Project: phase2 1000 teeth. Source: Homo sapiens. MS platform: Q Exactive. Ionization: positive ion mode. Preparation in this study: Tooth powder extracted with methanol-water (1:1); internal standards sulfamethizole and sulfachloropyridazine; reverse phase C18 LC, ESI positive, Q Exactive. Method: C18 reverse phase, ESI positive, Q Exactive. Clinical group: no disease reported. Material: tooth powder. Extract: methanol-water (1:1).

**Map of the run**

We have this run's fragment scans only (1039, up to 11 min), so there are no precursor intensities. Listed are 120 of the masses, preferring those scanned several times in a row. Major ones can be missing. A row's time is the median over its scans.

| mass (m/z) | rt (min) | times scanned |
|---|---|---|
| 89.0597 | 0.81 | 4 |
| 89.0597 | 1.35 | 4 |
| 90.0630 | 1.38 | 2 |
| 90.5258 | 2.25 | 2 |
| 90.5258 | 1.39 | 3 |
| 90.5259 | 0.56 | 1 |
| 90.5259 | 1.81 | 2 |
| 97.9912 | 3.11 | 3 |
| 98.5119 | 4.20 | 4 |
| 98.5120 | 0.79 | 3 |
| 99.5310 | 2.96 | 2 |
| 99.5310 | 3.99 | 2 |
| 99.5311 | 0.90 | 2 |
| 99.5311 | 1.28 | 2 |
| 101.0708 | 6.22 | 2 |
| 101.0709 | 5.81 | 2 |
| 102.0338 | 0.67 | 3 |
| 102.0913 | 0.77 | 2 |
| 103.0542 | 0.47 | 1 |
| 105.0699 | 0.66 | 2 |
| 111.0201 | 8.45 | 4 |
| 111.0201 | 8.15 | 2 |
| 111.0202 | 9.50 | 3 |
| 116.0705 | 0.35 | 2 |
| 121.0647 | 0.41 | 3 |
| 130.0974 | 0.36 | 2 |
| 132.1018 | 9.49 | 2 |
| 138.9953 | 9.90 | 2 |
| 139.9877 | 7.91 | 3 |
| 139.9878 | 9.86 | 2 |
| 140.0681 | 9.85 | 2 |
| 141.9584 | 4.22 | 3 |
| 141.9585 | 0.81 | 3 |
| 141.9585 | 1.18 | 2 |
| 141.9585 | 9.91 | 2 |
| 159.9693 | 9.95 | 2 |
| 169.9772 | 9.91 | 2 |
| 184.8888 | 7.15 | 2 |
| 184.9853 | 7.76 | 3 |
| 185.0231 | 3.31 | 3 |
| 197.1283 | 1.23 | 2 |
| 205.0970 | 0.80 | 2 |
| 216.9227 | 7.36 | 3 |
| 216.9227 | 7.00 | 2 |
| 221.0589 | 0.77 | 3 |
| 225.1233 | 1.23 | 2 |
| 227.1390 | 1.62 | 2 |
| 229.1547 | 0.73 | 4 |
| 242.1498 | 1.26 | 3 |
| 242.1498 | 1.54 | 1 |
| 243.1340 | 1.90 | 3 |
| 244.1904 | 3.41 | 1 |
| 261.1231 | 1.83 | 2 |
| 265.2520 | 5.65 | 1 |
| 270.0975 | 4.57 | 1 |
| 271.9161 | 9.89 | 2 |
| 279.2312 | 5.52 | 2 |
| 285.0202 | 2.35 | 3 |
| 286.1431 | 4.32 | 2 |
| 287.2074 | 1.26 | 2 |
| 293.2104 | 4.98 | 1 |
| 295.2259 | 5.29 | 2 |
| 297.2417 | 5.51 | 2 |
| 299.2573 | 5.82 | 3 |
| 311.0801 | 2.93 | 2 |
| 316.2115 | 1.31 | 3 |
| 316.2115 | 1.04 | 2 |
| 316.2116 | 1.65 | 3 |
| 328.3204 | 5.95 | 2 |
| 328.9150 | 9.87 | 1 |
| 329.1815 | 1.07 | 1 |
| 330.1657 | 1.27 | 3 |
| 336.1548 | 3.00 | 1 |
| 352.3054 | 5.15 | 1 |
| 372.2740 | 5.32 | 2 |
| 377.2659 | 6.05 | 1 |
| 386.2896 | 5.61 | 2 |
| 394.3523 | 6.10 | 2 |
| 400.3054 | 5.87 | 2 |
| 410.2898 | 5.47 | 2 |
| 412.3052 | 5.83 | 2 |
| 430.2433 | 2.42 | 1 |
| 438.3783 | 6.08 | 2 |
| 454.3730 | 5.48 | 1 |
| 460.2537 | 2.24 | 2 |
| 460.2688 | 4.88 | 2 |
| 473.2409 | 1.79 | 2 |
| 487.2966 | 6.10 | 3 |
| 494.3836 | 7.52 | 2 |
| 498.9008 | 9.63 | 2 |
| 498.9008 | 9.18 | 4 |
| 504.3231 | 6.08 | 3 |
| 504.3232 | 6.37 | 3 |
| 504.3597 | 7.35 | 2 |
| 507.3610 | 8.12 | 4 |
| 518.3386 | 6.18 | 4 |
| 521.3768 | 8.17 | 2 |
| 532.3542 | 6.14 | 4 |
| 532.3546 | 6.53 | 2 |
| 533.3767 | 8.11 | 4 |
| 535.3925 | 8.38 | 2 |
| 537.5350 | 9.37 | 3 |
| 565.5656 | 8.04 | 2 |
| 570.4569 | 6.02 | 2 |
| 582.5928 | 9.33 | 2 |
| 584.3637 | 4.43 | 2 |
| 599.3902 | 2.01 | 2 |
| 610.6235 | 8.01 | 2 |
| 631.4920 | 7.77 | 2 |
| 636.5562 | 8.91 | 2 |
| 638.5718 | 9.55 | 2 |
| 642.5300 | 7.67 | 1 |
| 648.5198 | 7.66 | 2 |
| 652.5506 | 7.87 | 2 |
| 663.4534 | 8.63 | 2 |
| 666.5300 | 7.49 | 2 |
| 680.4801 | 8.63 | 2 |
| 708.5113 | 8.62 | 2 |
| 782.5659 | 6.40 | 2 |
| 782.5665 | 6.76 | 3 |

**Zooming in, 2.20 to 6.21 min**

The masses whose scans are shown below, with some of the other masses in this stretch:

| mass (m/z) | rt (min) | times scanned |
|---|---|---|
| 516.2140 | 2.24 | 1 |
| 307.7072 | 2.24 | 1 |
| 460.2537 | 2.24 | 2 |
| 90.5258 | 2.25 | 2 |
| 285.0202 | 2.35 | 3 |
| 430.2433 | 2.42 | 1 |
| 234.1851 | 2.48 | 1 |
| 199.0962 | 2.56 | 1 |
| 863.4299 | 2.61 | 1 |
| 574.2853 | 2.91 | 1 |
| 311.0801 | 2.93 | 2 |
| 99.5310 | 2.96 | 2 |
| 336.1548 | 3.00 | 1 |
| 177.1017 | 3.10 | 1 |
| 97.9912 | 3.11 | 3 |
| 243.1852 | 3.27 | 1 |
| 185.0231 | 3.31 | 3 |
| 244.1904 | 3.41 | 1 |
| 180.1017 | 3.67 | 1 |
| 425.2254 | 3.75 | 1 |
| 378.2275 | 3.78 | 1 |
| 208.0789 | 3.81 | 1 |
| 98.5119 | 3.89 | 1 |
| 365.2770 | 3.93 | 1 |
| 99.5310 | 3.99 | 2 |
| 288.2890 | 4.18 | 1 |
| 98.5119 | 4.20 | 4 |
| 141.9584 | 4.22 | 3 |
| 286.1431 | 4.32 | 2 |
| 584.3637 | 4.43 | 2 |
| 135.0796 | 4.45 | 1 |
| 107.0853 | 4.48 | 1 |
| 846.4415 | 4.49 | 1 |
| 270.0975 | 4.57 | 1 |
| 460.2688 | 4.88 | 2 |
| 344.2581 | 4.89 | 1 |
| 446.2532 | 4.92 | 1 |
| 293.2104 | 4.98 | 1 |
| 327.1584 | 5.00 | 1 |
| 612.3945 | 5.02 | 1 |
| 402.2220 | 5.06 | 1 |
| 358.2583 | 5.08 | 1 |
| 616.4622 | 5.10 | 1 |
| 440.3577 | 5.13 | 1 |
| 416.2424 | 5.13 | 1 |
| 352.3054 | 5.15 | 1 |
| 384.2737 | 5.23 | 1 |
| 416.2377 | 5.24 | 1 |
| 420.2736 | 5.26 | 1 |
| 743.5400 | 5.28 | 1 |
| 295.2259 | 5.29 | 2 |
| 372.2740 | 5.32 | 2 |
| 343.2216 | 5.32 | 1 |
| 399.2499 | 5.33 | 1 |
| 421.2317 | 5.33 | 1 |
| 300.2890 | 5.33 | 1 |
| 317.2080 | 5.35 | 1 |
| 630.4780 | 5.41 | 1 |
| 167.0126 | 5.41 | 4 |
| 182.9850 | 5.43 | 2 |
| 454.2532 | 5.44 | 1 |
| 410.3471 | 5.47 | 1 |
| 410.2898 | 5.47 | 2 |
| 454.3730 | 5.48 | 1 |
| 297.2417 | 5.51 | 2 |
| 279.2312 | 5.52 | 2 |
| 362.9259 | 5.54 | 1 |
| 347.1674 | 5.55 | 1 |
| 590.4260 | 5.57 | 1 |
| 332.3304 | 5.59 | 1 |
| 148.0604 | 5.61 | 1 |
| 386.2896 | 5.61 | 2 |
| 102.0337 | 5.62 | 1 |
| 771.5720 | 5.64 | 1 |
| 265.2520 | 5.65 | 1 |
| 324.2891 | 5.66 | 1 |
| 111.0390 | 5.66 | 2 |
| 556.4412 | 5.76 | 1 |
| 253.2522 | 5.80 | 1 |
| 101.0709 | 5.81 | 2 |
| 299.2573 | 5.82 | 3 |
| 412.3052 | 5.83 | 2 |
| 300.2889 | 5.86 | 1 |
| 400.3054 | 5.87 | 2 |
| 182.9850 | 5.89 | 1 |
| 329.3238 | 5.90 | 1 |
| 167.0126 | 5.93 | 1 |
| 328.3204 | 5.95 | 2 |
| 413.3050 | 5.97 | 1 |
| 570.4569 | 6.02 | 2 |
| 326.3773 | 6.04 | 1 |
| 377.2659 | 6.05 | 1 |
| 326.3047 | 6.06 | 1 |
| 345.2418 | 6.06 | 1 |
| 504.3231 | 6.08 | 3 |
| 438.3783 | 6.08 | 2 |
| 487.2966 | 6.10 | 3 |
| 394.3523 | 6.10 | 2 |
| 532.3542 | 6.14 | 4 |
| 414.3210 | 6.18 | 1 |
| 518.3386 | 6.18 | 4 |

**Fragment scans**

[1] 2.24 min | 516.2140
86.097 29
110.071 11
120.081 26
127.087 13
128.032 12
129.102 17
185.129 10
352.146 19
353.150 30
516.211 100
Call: Fragments with one fitting formula: 127.087 C6H11N2O+, 120.081 C8H10N+, 86.097 C5H12N+.

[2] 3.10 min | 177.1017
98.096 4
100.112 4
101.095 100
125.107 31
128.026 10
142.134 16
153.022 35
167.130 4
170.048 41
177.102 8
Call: Ion formula probably C10H13N2O+. This ion alone may not settle the call.

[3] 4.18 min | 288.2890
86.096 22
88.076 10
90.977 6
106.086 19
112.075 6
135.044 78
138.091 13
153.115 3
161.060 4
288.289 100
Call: Ion formula probably C17H38NO2+.

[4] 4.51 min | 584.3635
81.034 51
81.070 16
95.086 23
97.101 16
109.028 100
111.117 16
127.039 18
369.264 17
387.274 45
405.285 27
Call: Fragments: 109.028 C6H5O2+, 81.034 C5H5O+. [M+NH4]+ of C27H50O12; a weak lead is CC(C)CCCCCCCCCCCC(=O)OCC1OC(OC2OC(CO)C(O)C(O)C2O)C(O)C(O)C1O or something close to it. Estimated probability 0.52.
Ranked candidates for C27H50O12 [M+NH4]+:
  19% CC(C)CCCCCCCCCCCC(=O)OCC1OC(OC2OC(CO)C(O)C(O)C2O)C(O)C(O)C1O
  4% CC(C)CCCCCCCCCCCC(=O)OC1C(O)C(O)C(O)C(O)C1OC1OC(CO)C(O)C(O)C1O (in silico)
  77% not listed

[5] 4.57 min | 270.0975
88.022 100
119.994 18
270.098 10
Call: Assigned ions: 119.994 C3H6NS2+, 88.022 C3H6NS+. C13H20NOS2+; most likely C13H19NOS2 as [M+H]+. No structure assigned. Estimated probability 0.76.

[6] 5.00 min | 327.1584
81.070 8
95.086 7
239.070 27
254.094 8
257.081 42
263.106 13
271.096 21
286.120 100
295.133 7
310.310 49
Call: Mass differences fit C4H8 to 271.096. Peaks explained: 257.081 C15H13O4+, 239.070 C15H11O3+. C20H23O4+; most likely C20H22O4 as [M+H]+. No structure assigned. Estimated probability 0.85.
Ranked candidates for C20H22O4 [M+H]+:
  28% Dehydrodieugenol, C=CCc1cc(OC)c(O)c(-c2cc(CC=C)cc(OC)c2O)c1
  7% C=CCc1cc(-c2cccc(OC)c2O)c(O)c(OC)c1CC=C
  3% C=CCc1cc(O)c(-c2cc(OC)c(CC=C)cc2O)cc1OC
  62% not listed

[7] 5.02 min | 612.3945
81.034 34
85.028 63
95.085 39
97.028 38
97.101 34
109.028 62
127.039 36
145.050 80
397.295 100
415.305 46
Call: Fragments: 415.305 C23H43O6+, 145.050 C6H9O4+, 109.028 C6H5O2+, 85.028 C4H5O2+. C29H58NO12+; most likely C29H54O12 as [M+NH4]+. No structure assigned. Estimated probability 0.99.

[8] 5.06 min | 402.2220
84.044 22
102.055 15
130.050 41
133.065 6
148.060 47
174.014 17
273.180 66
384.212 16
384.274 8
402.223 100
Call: Mass differences fit H2O to 384.212, C5H7NO3 to 273.180. Fragments with one fitting formula: 130.050 C5H8NO3+, 102.055 C4H8NO2+, 84.044 C4H6NO+.

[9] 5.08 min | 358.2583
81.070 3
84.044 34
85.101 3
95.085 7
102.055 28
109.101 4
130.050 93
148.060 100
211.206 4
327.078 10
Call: [M+H]+ of C19H35NO5; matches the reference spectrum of C(CCCCCCCCCCC)CC(=O)NC(CCC(=O)O)C(=O)O. Chain, branch and double-bond positions are not determined.

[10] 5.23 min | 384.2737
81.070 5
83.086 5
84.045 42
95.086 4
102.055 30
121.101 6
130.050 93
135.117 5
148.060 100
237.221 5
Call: FA 16:1 amide of glutamic acid, C21H37NO5, [M+H]+ (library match).

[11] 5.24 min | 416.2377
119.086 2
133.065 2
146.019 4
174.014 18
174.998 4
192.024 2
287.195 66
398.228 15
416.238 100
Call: Mass differences fit H2O to 398.228, C5H7NO3 to 287.195. Ranked ion formulas (unconfirmed): C19H34N3O7+ 0.61. If right, neutral C19H33N3O7, [M+H]+. Under C19H34N3O7+: assigned product ions: 398.228 C19H32N3O6+, 287.195 C14H27N2O4+, 174.998 C4H3N2O6+, 174.014 C4H4N3O5+.

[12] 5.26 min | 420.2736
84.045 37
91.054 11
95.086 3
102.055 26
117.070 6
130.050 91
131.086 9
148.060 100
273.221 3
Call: Fragment formulas: 148.060 C5H10NO4+, 130.050 C5H8NO3+, 102.055 C4H8NO2+, 84.045 C4H6NO+. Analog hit: FA 19:2 amide of glutamic acid | [M+H]+ | delta -4.0313 | -H4. That gives C24H37NO5 ([M+H]+). Likely change: four fewer hydrogens (two more double bonds or rings). The scaffold is a hypothesis.

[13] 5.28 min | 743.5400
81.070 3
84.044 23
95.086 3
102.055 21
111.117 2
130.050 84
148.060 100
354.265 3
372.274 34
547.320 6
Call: C40H75N2O10+; most likely C20H37NO5 as [2M+H]+. No structure assigned. This ion alone may not settle the call. Estimated probability 0.87.

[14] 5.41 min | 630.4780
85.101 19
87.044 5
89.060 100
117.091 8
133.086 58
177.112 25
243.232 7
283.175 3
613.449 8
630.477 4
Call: Fragments: 177.112 C8H17O4+, 133.086 C6H13O3+, 89.060 C4H9O2+, 85.101 C6H13+. [M+NH4]+ of C31H64O11; a weak lead is CCCCCCCCCCCOCCOCCOCCOCCOCCOCCOCCOCCOCCOCCO or something close to it. Estimated probability 0.58. Likely class: Organooxygen compounds.

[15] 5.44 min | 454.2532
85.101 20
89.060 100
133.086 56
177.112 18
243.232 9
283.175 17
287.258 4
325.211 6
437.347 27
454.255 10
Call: Ranked ion formulas (unconfirmed): C18H42NNaO8P+ 0.67; C22H36N3O7+ 0.32. Under C18H42NNaO8P+: fragment formulas: 177.112 C8H17O4+, 133.086 C6H13O3+, 89.060 C4H9O2+, 85.101 C6H13+.

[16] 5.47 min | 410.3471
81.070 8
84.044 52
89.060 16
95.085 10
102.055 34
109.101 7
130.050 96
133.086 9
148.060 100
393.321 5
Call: Assigned product ions: 393.321 C21H45O6+, 109.101 C8H13+, 95.085 C7H11+, 81.070 C6H9+. Ion formula probably C21H48NO6+. Estimated probability 0.69.

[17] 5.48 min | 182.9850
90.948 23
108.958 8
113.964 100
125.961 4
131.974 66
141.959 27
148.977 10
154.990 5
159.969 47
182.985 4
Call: Likely iron adduct ion: FeC5H7N2O2+. Estimated probability 0.91.

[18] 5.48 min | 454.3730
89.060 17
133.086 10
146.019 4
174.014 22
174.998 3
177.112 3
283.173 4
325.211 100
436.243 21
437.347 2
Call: Ion formula C23H52NO7+; adduct and structure open. This scan alone may not settle the call.

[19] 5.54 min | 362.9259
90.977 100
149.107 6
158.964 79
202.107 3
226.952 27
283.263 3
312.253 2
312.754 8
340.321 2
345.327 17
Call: Reads as salt cluster ion. Estimated probability 0.80.

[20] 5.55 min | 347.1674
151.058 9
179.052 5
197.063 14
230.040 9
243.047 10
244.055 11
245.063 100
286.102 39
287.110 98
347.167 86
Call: Ranked ion formulas (unconfirmed): C20H27O3S+ 0.36.

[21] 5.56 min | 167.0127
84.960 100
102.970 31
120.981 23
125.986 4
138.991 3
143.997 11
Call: Reads as inorganic or metal-containing ion. Estimated probability 0.80.

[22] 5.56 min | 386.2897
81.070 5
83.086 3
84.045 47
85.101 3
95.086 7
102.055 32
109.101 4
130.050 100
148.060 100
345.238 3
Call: Assigned product ions: 148.060 C5H10NO4+, 130.050 C5H8NO3+, 102.055 C4H8NO2+, 95.086 C7H11+, 84.045 C4H6NO+, 81.070 C6H9+. [M+H]+ of C21H39NO5; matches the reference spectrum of C(CCC)CCCCCCCCCCCC(=O)NC(CCC(=O)O)C(=O)O. The spectrum does not place double bonds or branches.

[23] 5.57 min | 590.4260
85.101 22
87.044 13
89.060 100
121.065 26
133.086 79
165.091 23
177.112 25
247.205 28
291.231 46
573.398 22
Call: Mass differences fit NH3 to 573.398. Peaks explained: 291.231 C19H31O2+, 247.205 C17H27O+, 121.065 C8H9O+. [M+NH4]+ of C31H56O9; a weak lead is CCCCCCCCCc1ccc(OCCOCCOCCOCCOCCOCCOCCOCCO)cc1 or something close to it. Estimated probability 0.52. Likely class: Phenol ethers.
Ranked candidates for C31H56O9 [M+NH4]+:
  30% CCCCCCCCCc1ccc(OCCOCCOCCOCCOCCOCCOCCOCCO)cc1
  20% CCCCCCC(C)(C)c1ccc(OCCOCCOCCOCCOCCOCCOCCOCCO)cc1
  50% not listed

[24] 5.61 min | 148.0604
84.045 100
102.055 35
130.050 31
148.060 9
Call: Mass differences fit H2O to 130.050, CH2O2 to 102.055, CH2O2 + H2O to 84.045. Peaks explained: 130.050 C5H8NO3+, 102.055 C4H8NO2+, 84.045 C4H6NO+. [M+H]+ of C5H9NO4; probably glutamic acid, NC(CCC(=O)O)C(=O)O or a near isomer. Estimated probability 0.75. Likely class: Carboxylic acids and derivatives.
Ranked candidates for C5H9NO4 [M+H]+:
  47% glutamic acid, NC(CCC(=O)O)C(=O)O
  53% not listed

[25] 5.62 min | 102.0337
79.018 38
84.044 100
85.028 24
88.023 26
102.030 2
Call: Not annotated.

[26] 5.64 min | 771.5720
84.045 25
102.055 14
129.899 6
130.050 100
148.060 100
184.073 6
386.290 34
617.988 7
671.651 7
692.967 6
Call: Elutes with scan 22, and the two masses fit one molecule, C21H39NO5, as [M+H]+ there and [2M+H]+ here. From this scan alone: [2M+H]+ of C21H39NO5; a weak lead is N-Palmitoyl glutamic acid, CCCCCCCCCCCCCCCC(=O)NC(CCC(=O)O)C(=O)O or something close to it. This ion alone may not settle the call. Estimated probability 0.56.

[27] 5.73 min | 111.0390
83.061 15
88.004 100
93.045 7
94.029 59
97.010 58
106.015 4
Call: Unknown.

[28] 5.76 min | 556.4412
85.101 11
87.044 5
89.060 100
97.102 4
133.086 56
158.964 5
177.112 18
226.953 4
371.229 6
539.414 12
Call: Mass differences fit NH3 to 539.414. Fragment formulas: 133.086 C6H13O3+, 89.060 C4H9O2+. [M+NH4]+ of C28H58O9; a weak lead is Octaethylene glycol monododecyl ether, CCCCCCCCCCCCOCCOCCOCCOCCOCCOCCOCCOCCO or something close to it. Estimated probability 0.57.

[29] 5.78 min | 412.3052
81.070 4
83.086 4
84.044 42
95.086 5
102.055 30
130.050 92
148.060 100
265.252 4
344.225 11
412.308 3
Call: Fragment formulas: 148.060 C5H10NO4+, 130.050 C5H8NO3+, 102.055 C4H8NO2+, 84.044 C4H6NO+. Tentatively the lipid FA 18:1 amide of glutamic acid (C23H41NO5, [M+H]+). Estimated probability 0.52.

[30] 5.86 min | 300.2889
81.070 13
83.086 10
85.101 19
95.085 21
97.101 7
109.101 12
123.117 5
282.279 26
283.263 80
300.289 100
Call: Mass differences fit NH3 to 283.263, H2O to 282.279. Assigned ions: 283.263 C18H35O2+, 282.279 C18H36NO+. [M+H]+ of C18H37NO2; probably Palmitoylethanolamide, CCCCCCCCCCCCCCCC(=O)NCCO or a near isomer. Estimated probability 0.76.

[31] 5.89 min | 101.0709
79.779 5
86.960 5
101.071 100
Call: Ion formula C4H9N2O+; adduct and structure open. This scan alone may not settle the call.

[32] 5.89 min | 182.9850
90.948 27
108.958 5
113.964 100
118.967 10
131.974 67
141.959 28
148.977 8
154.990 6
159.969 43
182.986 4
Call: Reads as inorganic or metal-containing ion. Estimated probability 0.80.

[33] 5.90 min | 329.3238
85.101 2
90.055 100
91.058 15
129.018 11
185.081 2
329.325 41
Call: Ion formula C20H42NO2+; adduct and structure open. What was isolated is the M+1 isotope of that ion. Estimated probability 0.94.

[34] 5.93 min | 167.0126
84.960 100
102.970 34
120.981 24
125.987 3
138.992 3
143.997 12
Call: Reads as inorganic or metal-containing ion. Estimated probability 0.80.

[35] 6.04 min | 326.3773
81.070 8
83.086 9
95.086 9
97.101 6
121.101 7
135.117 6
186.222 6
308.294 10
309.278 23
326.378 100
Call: Ion formula probably C22H48N+. The call may need more than this one scan.

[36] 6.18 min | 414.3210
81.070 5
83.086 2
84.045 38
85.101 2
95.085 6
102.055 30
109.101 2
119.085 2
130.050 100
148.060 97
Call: Fragments: 148.060 C5H10NO4+, 130.050 C5H8NO3+, 102.055 C4H8NO2+, 84.045 C4H6NO+. Putatively Glu-C18:0 (C23H43NO5, [M+H]+): CCCCCCCCCCCCCCCCCC(=O)NC(CCC(=O)O)C(=O)O The spectrum does not place double bonds or branches.

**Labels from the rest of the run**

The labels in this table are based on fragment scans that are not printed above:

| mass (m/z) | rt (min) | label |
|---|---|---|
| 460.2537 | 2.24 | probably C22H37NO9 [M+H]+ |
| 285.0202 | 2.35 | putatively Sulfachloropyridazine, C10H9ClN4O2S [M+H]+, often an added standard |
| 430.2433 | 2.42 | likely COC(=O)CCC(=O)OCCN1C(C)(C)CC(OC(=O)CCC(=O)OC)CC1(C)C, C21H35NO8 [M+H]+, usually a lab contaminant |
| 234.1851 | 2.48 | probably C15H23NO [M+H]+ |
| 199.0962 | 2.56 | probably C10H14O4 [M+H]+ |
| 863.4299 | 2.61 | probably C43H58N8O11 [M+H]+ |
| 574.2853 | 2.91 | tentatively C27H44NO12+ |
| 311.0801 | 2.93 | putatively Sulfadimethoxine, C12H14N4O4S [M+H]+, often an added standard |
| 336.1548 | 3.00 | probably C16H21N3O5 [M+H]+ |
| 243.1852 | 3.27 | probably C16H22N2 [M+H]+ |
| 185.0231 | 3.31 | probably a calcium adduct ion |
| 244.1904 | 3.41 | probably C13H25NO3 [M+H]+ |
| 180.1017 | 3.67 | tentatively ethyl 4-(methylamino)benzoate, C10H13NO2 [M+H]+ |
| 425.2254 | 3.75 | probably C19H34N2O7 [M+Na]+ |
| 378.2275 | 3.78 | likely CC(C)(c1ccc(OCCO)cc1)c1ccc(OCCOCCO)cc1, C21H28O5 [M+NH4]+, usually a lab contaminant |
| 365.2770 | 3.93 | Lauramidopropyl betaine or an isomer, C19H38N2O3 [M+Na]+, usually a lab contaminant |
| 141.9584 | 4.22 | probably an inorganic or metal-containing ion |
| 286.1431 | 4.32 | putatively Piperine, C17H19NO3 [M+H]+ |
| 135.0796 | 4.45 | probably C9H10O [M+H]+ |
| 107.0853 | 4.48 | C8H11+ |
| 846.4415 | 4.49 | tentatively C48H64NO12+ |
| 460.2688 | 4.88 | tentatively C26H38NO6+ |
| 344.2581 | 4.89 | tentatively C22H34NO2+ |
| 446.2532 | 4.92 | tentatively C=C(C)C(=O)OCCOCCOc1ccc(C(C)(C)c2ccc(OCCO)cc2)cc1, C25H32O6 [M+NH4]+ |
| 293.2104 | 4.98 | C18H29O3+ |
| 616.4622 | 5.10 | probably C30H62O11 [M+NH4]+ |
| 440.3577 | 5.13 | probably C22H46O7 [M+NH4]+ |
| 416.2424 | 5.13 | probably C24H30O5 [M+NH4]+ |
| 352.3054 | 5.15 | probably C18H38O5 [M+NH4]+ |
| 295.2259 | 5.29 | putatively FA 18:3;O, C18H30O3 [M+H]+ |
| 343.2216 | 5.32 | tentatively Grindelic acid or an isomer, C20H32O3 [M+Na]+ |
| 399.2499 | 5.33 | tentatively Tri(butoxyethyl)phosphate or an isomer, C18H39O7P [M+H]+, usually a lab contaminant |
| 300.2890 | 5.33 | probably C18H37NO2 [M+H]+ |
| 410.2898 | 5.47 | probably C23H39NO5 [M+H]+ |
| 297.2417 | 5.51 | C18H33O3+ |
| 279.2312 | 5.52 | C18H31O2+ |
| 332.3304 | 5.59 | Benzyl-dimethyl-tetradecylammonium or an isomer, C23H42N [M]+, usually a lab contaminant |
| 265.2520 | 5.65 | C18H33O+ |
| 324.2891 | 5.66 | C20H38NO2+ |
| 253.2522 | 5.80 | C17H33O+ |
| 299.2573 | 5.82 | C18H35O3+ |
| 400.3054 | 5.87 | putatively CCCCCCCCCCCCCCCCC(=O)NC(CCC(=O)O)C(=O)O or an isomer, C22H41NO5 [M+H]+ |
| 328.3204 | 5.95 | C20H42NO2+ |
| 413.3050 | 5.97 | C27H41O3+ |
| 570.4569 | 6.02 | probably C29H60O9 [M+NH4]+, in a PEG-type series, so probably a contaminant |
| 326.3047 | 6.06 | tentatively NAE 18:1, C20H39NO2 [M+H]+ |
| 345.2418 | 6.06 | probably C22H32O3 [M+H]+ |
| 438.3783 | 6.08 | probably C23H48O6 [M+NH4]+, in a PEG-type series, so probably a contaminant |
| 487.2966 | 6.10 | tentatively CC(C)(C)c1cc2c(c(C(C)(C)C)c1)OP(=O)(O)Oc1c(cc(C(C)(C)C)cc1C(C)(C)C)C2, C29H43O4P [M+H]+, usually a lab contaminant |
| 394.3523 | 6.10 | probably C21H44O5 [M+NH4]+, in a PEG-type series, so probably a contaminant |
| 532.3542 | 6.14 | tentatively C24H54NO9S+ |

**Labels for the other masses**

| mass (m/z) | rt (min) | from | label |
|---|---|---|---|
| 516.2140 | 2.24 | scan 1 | unlabelled |
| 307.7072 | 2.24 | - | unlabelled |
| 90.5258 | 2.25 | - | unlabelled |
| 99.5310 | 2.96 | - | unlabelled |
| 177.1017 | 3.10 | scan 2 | tentatively C10H13N2O+ |
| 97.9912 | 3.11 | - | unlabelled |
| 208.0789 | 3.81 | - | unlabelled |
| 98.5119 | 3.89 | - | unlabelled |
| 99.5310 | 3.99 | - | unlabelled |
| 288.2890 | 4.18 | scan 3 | tentatively C17H38NO2+ |
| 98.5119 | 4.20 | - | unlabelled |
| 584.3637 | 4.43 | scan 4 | tentatively CC(C)CCCCCCCCCCCC(=O)OCC1OC(OC2OC(CO)C(O)C(O)C2O)C(O)C(O)C1O or an isomer, C27H50O12 [M+NH4]+ |
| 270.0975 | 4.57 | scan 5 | probably C13H19NOS2 [M+H]+ |
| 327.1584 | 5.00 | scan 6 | probably C20H22O4 [M+H]+ |
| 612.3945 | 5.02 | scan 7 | probably C29H54O12 [M+NH4]+ |
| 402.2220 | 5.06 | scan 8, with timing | probably [M+2Na-H]+ of the molecule that gives 358.2583 (putatively CCCCCCCCCCCCCC(=O)NC(CCC(=O)O)C(=O)O or an isomer) |
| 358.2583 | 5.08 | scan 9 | putatively CCCCCCCCCCCCCC(=O)NC(CCC(=O)O)C(=O)O or an isomer, C19H35NO5 [M+H]+ |
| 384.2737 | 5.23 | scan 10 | putatively FA 16:1 amide of glutamic acid, C21H37NO5 [M+H]+ |
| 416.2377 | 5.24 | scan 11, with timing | probably [M+2Na-H]+ of the molecule that gives 743.5400 (C20H37NO5) |
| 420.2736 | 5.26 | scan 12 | probably C24H37NO5 [M+H]+ |
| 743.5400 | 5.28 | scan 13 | probably C20H37NO5 [2M+H]+ |
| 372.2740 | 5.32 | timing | probably [M+H]+ of the molecule that gives 743.5400 (C20H37NO5) |
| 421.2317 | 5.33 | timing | probably [M+Na]+ of the molecule that gives 399.2499 (tentatively Tri(butoxyethyl)phosphate or an isomer), usually a lab contaminant |
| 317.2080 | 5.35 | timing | probably [M+Na]+ of the molecule that gives 295.2259 (putatively FA 18:3;O) |
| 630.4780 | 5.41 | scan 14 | tentatively CCCCCCCCCCCOCCOCCOCCOCCOCCOCCOCCOCCOCCOCCO or an isomer, C31H64O11 [M+NH4]+, usually a lab contaminant |
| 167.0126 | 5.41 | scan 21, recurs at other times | probably an inorganic or metal-containing ion (perhaps background, or a peak's tail) |
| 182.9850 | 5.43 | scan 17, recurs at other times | probably an iron adduct ion (perhaps background, or a peak's tail) |
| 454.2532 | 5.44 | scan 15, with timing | probably [M+2Na-H]+ of the molecule that gives 410.2898 (C23H39NO5) |
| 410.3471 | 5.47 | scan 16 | tentatively C21H48NO6+ |
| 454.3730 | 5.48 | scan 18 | probably C23H52NO7+ |
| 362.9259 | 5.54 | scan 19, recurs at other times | probably a salt cluster ion (perhaps background, or a peak's tail) |
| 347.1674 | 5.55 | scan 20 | unlabelled |
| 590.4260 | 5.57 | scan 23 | tentatively CCCCCCCCCc1ccc(OCCOCCOCCOCCOCCOCCOCCOCCO)cc1 or an isomer, C31H56O9 [M+NH4]+, usually a lab contaminant |
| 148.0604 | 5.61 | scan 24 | likely glutamic acid or an isomer, C5H9NO4 [M+H]+ |
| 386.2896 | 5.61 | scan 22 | putatively CCCCCCCCCCCCCCCC(=O)NC(CCC(=O)O)C(=O)O or an isomer, C21H39NO5 [M+H]+ |
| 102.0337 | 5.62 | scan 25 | unlabelled |
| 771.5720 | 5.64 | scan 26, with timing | tentatively N-Palmitoyl glutamic acid or an isomer, C21H39NO5 [2M+H]+, though it may just be [2M+H]+ of the molecule that gives 386.2896 (putatively CCCCCCCCCCCCCCCC(=O)NC(CCC(=O)O)C(=O)O or an isomer) |
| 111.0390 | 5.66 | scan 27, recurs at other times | unlabelled (perhaps background, or a peak's tail) |
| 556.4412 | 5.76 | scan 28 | tentatively Octaethylene glycol monododecyl ether or an isomer, C28H58O9 [M+NH4]+, usually a lab contaminant |
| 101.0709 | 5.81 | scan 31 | probably C4H9N2O+ |
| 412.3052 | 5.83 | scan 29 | tentatively FA 18:1 amide of glutamic acid, C23H41NO5 [M+H]+ |
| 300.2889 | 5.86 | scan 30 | likely Palmitoylethanolamide or an isomer, C18H37NO2 [M+H]+ |
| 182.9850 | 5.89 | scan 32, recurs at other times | probably an inorganic or metal-containing ion (perhaps background, or a peak's tail) |
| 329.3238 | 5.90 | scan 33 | perhaps an isotope peak of C20H42NO2+ |
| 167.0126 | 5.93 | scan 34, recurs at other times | probably an inorganic or metal-containing ion (perhaps background, or a peak's tail) |
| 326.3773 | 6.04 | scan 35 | tentatively C22H48N+ |
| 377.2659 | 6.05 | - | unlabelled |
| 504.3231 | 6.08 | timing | probably [M+NH4]+ of the molecule that gives 487.2966 (C29H43O4P), usually a lab contaminant |
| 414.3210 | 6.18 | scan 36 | putatively Glu-C18:0 or an isomer, C23H43NO5 [M+H]+ |
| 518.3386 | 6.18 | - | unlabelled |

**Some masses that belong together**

- At 5.08 min, 2 masses probably come from one molecule, putatively CCCCCCCCCCCCCC(=O)NC(CCC(=O)O)C(=O)O or an isomer (C19H35NO5): 358.2583 [M+H]+ and 402.2220 [M+2Na-H]+.
- At 5.28 min, 3 masses probably come from one molecule, C20H37NO5: 743.5400 [2M+H]+, 372.2740 [M+H]+ and 416.2377 [M+2Na-H]+.
- At 5.29 min, 2 masses probably come from one molecule, putatively FA 18:3;O (C18H30O3): 295.2259 [M+H]+ and 317.2080 [M+Na]+.
- At 5.33 min, 2 masses probably come from one molecule, tentatively Tri(butoxyethyl)phosphate or an isomer (C18H39O7P), usually a lab contaminant: 399.2499 [M+H]+ and 421.2317 [M+Na]+.
- At 5.47 min, 2 masses probably come from one molecule, C23H39NO5: 410.2898 [M+H]+ and 454.2532 [M+2Na-H]+.
- At 6.10 min, 2 masses probably come from one molecule, tentatively CC(C)(C)c1cc2c(c(C(C)(C)C)c1)OP(=O)(O)Oc1c(cc(C(C)(C)C)cc1C(C)(C)C)C2 (C29H43O4P), usually a lab contaminant: 487.2966 [M+H]+ and 504.3231 [M+NH4]+.